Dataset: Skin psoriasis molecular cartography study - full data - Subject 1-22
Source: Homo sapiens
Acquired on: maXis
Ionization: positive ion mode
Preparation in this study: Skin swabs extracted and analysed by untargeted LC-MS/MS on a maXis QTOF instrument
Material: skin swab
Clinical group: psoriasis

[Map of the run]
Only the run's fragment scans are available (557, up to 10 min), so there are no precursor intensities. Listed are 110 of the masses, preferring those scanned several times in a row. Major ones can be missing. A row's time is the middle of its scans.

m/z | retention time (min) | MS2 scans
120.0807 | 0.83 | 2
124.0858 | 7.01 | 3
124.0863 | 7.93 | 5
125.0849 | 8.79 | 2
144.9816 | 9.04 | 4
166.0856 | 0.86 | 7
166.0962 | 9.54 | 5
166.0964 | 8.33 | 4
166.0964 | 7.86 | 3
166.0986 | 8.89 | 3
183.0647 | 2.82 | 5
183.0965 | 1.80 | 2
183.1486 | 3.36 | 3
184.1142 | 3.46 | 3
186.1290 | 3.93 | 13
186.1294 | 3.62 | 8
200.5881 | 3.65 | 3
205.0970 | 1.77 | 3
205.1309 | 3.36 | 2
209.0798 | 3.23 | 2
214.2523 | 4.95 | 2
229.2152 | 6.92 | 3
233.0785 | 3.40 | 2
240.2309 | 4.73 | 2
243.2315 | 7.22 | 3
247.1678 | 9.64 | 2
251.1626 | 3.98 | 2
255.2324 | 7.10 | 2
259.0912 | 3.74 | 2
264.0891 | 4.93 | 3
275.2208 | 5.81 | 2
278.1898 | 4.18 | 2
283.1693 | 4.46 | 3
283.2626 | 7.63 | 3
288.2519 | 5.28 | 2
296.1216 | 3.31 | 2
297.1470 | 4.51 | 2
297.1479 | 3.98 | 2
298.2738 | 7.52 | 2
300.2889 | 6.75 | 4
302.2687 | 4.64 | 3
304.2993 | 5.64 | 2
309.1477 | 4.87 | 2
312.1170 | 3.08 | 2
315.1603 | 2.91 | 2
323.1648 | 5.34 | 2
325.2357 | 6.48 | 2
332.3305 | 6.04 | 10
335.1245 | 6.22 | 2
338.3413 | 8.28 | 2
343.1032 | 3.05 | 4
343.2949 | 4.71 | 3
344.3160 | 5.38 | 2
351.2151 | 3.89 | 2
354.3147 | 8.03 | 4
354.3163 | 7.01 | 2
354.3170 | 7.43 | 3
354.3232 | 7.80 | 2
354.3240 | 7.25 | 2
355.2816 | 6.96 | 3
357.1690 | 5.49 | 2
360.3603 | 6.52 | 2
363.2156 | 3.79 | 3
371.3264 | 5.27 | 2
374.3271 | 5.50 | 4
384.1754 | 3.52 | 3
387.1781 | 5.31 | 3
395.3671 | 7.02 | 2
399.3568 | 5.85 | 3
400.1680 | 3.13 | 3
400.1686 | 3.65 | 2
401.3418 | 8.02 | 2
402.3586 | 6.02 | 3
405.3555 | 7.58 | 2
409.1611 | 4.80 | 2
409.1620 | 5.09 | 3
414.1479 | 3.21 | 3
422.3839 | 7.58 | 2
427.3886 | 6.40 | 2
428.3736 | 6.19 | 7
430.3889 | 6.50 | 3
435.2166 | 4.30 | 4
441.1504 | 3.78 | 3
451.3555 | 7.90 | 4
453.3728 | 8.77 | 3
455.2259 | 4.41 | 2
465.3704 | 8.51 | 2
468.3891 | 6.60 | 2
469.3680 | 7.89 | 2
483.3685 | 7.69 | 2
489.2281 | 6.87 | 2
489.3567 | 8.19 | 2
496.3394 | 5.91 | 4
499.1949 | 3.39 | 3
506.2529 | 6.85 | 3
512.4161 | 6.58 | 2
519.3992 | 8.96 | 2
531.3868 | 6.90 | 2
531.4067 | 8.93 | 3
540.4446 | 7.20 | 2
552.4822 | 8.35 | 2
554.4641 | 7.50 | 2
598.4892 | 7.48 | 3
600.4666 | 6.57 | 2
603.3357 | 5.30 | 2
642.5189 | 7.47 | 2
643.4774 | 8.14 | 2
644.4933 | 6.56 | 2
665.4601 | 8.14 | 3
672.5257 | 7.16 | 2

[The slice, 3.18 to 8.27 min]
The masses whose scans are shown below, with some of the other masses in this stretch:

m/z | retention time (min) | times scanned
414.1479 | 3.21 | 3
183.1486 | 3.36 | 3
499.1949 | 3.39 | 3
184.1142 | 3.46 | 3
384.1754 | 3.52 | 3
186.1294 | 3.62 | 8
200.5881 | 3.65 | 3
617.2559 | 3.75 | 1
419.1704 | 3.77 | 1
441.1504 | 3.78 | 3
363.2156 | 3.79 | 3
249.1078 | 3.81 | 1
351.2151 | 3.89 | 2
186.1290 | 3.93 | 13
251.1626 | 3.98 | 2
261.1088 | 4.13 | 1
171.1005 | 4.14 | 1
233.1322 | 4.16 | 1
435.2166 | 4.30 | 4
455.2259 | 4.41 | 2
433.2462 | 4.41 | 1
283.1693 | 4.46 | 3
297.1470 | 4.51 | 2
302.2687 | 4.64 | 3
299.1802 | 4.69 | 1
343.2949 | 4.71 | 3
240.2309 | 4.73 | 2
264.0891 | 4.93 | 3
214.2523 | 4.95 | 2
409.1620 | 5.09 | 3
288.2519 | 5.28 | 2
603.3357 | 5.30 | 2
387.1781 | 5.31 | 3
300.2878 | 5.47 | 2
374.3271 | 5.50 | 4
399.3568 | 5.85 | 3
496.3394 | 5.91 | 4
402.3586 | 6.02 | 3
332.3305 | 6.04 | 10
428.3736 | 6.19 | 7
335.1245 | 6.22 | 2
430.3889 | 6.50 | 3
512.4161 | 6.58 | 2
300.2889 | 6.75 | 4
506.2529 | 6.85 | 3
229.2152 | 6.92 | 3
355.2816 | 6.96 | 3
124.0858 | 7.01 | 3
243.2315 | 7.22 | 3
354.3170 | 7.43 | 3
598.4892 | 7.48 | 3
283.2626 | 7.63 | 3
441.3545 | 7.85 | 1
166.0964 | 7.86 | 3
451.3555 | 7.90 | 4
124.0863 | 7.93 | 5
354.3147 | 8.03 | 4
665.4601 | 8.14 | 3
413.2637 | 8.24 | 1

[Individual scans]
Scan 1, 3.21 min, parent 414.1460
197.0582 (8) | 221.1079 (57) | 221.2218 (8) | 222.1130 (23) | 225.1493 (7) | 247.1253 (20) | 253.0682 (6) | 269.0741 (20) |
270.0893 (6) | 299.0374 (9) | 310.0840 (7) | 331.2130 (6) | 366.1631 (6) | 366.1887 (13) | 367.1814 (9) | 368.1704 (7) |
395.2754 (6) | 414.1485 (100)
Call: Likely formula C21H23N3O4S ([M+H]+, ion C21H24N3O4S+). A better scan would help confirm this. Estimated probability 0.81.
Annotated peaks: 221.1079 = C15H13N2+; 247.1253 = C14H19N2S+; 253.0682 = C16H13OS+; 269.0741 = C15H13N2OS+; 299.0374 = C16H11O4S+; 368.1704 = C21H24N2O4+•; 414.1485 = C21H24N3O4S+ (precursor)

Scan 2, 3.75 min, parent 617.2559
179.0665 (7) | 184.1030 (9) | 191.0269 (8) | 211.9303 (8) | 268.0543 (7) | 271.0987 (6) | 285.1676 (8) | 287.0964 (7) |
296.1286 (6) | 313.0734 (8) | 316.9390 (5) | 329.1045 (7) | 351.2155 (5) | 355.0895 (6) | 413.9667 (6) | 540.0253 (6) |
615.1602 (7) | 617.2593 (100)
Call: Best ion formula, uncertain: C30H42NaO12+. A better scan would help confirm this.

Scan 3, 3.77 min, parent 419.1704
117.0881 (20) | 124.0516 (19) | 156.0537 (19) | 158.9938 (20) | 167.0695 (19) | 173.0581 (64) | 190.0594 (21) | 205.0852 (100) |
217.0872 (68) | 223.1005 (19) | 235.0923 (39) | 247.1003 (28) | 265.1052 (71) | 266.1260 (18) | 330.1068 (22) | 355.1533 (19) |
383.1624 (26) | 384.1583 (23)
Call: [M+H]+ of C22H26O8; best candidate, uncertain: syringaresinol, COc1cc(C2OCC3C(c4cc(OC)c(O)c(OC)c4)OCC23)cc(OC)c1O.

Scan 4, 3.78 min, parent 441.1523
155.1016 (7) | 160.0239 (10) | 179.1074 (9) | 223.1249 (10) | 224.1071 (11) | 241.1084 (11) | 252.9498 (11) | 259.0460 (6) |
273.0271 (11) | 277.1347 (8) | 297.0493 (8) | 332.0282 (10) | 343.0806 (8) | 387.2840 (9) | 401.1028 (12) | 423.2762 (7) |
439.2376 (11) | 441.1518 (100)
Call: Elutes with scan 3, and the two masses fit one molecule, C22H26O8, as [M+H]+ there and [M+Na]+ here. The ion is then C22H26NaO8+.

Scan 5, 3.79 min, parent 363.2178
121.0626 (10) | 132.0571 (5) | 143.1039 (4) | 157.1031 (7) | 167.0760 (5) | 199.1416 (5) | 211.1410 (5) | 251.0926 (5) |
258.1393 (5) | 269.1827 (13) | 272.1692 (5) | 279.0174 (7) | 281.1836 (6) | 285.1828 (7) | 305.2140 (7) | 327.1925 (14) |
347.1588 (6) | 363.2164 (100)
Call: The ion is C21H31O5+. A better scan would help confirm this.

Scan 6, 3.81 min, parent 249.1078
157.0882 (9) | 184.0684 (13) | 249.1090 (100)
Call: Best ion formula, uncertain: C12H18NaO4+. This ion alone may not settle the call.

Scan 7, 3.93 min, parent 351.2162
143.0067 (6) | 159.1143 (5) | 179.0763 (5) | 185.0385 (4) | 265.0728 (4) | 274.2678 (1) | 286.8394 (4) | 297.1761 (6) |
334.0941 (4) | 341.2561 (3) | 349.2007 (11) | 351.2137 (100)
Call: Best ion formula, uncertain: C20H31O5+. A better scan would help confirm this.

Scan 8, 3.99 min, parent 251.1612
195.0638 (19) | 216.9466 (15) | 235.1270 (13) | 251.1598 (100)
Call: Best ion formula, uncertain: C13H24NaO3+. A better scan would help confirm this.

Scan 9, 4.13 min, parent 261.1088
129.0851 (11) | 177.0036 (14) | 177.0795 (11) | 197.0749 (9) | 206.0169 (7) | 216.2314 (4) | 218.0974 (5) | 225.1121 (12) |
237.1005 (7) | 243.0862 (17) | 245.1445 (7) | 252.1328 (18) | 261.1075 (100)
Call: The ion is C13H18NaO4+. A better scan would help confirm this.

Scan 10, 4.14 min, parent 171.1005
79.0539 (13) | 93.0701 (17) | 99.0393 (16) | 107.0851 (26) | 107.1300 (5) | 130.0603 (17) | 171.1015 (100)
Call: Best ion formula, uncertain: C9H15O3+. Estimated probability 0.51.
Annotated peaks: 79.0539 = C6H7+ loss of C3H8O3; 93.0701 = C7H9+ loss of C2H6O3; 107.0851 = C8H11+ loss of CH2O2 + H2O; 171.1015 = C9H15O3+ (precursor)
Candidates for C9H14O3 [M+H]+, with the chance of each: Myrotheciumone A, CC1C2CC(=O)OC2CC1(C)O 0.12; other 0.88

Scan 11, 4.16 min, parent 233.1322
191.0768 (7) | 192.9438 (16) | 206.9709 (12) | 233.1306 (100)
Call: Best ion formula, uncertain: C18H17+. A better scan would help confirm this.

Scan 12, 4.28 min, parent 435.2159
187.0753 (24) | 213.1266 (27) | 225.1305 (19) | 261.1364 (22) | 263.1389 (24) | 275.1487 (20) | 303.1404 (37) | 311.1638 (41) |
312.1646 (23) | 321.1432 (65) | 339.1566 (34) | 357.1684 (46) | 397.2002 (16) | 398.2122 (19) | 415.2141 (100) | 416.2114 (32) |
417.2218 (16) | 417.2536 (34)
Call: Likely Triamcinolone acetonide, CC1(C)OC2CC3C4CCC5=CC(=O)C=CC5(C)C4(F)C(O)CC3(C)C2(C(=O)CO)O1 or a close isomer (C24H31FO6, [M+H]+). Estimated probability 0.89. Likely class: Steroids and steroid derivatives.
Annotated peaks: 213.1266 = C15H17O+; 275.1487 = C13H23O6+; 303.1404 = C18H20FO3+; 339.1566 = C21H23O4+; 415.2141 = C24H31O6+ loss of HF
Candidates for C24H31FO6 [M+H]+, with the chance of each: Triamcinolone acetonide, CC1(C)OC2CC3C4CCC5=CC(=O)C=CC5(C)C4(F)C(O)CC3(C)C2(C(=O)CO)O1 0.44; flunisolide, CC1(C)OC2CC3C4CC(F)C5=CC(=O)C=CC5(C)C4C(O)CC3(C)C2(C(=O)CO)O1 0.04; CCC1OC2CC3C4CCC5=CC(=O)C=CC5(C)C4(F)C(O)CC3(C)C2(C(=O)CO)O1 (in silico) 0.03; other 0.49

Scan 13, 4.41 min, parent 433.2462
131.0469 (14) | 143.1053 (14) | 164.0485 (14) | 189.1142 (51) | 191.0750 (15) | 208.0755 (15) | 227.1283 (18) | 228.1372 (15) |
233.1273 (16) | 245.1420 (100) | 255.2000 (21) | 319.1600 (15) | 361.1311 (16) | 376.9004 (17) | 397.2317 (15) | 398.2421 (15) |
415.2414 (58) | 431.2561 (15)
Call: Best ion formula, uncertain: C21H37O9+. A better scan would help confirm this. Much of the strong signal is not assigned to this ion.

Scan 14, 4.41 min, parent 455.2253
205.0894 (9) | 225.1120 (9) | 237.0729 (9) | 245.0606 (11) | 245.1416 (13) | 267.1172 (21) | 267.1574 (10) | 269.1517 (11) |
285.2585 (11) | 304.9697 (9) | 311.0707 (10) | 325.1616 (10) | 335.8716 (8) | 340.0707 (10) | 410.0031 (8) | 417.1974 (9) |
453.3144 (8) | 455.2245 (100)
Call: Best ion formula, uncertain: C21H36NaO9+. This ion alone may not settle the call.

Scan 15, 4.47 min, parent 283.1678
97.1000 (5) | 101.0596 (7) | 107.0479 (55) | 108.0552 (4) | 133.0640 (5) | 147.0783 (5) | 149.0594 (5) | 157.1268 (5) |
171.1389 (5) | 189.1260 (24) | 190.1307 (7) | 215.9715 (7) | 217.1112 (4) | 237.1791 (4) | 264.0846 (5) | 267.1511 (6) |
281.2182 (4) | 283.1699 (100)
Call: Likely formula C19H22O2 ([M+H]+, ion C19H23O2+). A better scan would help confirm this. Estimated probability 0.70.
Annotated peaks: 97.1000 = C7H13+; 101.0596 = C5H9O2+; 107.0479 = C7H7O+; 133.0640 = C9H9O+; 149.0594 = C9H9O2+; 189.1260 = C13H17O+ loss of C6H6O; 283.1699 = C19H23O2+ (precursor)

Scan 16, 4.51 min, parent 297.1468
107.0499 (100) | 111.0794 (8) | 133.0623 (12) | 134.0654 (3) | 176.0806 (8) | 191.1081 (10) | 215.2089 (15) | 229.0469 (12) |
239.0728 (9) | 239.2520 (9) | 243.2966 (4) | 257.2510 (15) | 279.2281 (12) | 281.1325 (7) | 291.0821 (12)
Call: Best ion formula, uncertain: C19H21O3+. Estimated probability 0.70.
Annotated peaks: 107.0499 = C7H7O+; 111.0794 = C7H11O+
Candidates for C19H20O3 [M+H]+, with the chance of each: Platyphyllenone, O=C(C=CCCc1ccc(O)cc1)CCc1ccc(O)cc1 0.36; other 0.64

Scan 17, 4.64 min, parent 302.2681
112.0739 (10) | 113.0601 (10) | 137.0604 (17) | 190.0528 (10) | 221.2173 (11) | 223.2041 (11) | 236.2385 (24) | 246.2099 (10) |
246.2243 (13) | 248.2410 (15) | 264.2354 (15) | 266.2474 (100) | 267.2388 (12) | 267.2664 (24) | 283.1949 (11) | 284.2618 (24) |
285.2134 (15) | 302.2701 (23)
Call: Best ion formula, uncertain: C17H36NO3+.

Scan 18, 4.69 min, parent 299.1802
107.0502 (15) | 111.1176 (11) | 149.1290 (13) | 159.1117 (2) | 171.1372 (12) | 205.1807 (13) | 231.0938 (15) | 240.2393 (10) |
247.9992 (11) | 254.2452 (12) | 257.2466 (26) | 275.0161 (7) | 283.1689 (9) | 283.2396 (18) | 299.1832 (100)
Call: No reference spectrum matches. Formula: undetermined. Low-mass fragments fit 111.1176 C8H15+, 107.0502 C7H7O+.

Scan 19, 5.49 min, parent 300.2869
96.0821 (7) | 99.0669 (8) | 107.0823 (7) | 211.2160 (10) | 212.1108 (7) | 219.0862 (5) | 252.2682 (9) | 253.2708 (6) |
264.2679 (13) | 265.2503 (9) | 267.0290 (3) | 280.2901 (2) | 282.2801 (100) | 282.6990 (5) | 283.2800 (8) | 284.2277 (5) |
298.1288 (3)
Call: Likely formula C18H37NO2 ([M+H]+, ion C18H38NO2+). A better scan would help confirm this. Estimated probability 0.86.
Annotated peaks: 252.2682 = C17H34N+ loss of CH4O2; 264.2679 = C18H34N+ loss of 2 H2O; 265.2503 = C18H33O+ loss of H2O + NH3; 282.2801 = C18H36NO+ loss of H2O

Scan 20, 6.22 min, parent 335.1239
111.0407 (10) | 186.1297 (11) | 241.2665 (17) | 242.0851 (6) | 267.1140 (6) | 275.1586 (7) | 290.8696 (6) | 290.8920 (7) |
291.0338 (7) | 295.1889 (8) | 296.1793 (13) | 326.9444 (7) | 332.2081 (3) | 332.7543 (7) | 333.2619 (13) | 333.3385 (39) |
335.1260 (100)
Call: The ion is C19H20NaO4+. This ion alone may not settle the call.

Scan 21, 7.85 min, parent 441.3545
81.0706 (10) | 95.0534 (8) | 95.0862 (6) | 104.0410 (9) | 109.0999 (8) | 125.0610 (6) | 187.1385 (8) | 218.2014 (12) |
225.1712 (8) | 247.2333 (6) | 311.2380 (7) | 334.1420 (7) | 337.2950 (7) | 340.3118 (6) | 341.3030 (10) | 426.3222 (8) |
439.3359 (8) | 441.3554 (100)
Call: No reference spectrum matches. Formula: undetermined. Low-mass fragments fit 95.0862 C7H11+, 81.0706 C6H9+.

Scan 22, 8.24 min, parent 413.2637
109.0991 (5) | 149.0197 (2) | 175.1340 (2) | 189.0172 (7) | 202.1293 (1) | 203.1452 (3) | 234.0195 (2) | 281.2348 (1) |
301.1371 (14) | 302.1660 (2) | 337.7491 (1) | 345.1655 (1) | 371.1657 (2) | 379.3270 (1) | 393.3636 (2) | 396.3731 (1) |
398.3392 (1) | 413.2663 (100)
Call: The ion is C24H38NaO4+. A better scan would help confirm this.

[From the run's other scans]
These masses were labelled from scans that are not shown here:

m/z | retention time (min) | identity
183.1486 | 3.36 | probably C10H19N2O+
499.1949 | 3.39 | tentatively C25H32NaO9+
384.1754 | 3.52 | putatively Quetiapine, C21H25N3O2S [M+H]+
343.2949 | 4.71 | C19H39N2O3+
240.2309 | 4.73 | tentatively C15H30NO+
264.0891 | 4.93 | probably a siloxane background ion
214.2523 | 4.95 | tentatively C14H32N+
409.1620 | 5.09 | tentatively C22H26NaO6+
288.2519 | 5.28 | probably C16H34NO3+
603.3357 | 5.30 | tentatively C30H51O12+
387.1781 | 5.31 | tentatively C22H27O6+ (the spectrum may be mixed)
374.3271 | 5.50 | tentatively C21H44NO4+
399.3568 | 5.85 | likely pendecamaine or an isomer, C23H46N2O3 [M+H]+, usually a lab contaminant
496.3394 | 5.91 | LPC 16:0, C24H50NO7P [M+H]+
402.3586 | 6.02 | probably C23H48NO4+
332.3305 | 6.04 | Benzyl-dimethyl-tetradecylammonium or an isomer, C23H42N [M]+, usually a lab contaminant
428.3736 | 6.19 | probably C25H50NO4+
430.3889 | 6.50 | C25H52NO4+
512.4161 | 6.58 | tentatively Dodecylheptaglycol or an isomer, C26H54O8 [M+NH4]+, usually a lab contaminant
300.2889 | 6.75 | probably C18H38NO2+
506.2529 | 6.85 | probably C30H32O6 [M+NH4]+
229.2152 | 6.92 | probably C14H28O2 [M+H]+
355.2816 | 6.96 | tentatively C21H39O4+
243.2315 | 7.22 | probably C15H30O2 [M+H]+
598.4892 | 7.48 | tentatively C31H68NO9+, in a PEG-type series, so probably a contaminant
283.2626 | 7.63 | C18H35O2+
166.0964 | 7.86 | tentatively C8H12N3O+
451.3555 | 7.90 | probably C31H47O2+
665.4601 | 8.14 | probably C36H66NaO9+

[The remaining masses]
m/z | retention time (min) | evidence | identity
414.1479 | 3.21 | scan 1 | probably C21H23N3O4S [M+H]+
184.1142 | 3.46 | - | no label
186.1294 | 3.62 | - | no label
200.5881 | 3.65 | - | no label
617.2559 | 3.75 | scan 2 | tentatively C30H42NaO12+
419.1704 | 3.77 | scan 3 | tentatively syringaresinol, C22H26O8 [M+H]+
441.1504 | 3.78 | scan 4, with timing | probably [M+Na]+ of the molecule that gives 419.1704 (tentatively syringaresinol)
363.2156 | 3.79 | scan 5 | probably C21H31O5+
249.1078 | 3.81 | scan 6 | tentatively C12H18NaO4+
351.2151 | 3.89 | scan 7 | tentatively C20H31O5+
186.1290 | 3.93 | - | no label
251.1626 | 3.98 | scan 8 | tentatively C13H24NaO3+
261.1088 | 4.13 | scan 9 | probably C13H18NaO4+
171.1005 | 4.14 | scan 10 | tentatively C9H15O3+
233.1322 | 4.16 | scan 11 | tentatively C18H17+
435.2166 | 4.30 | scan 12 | likely Triamcinolone acetonide or an isomer, C24H31FO6 [M+H]+
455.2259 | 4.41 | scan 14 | tentatively C21H36NaO9+
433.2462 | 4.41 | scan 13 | tentatively C21H37O9+ (the spectrum may be mixed)
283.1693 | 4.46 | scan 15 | probably C19H22O2 [M+H]+
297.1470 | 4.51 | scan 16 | tentatively C19H21O3+
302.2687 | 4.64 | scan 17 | tentatively C17H36NO3+
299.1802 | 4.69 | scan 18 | no label
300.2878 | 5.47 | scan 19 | probably C18H37NO2 [M+H]+
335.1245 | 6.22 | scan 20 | probably C19H20NaO4+
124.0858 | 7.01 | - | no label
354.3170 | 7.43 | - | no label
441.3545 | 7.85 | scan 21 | no label
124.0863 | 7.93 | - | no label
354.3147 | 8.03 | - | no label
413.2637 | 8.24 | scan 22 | probably C24H38NaO4+

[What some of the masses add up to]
- At 3.77 min, 2 masses probably come from one molecule, tentatively syringaresinol (C22H26O8): 419.1704 [M+H]+ and 441.1504 [M+Na]+.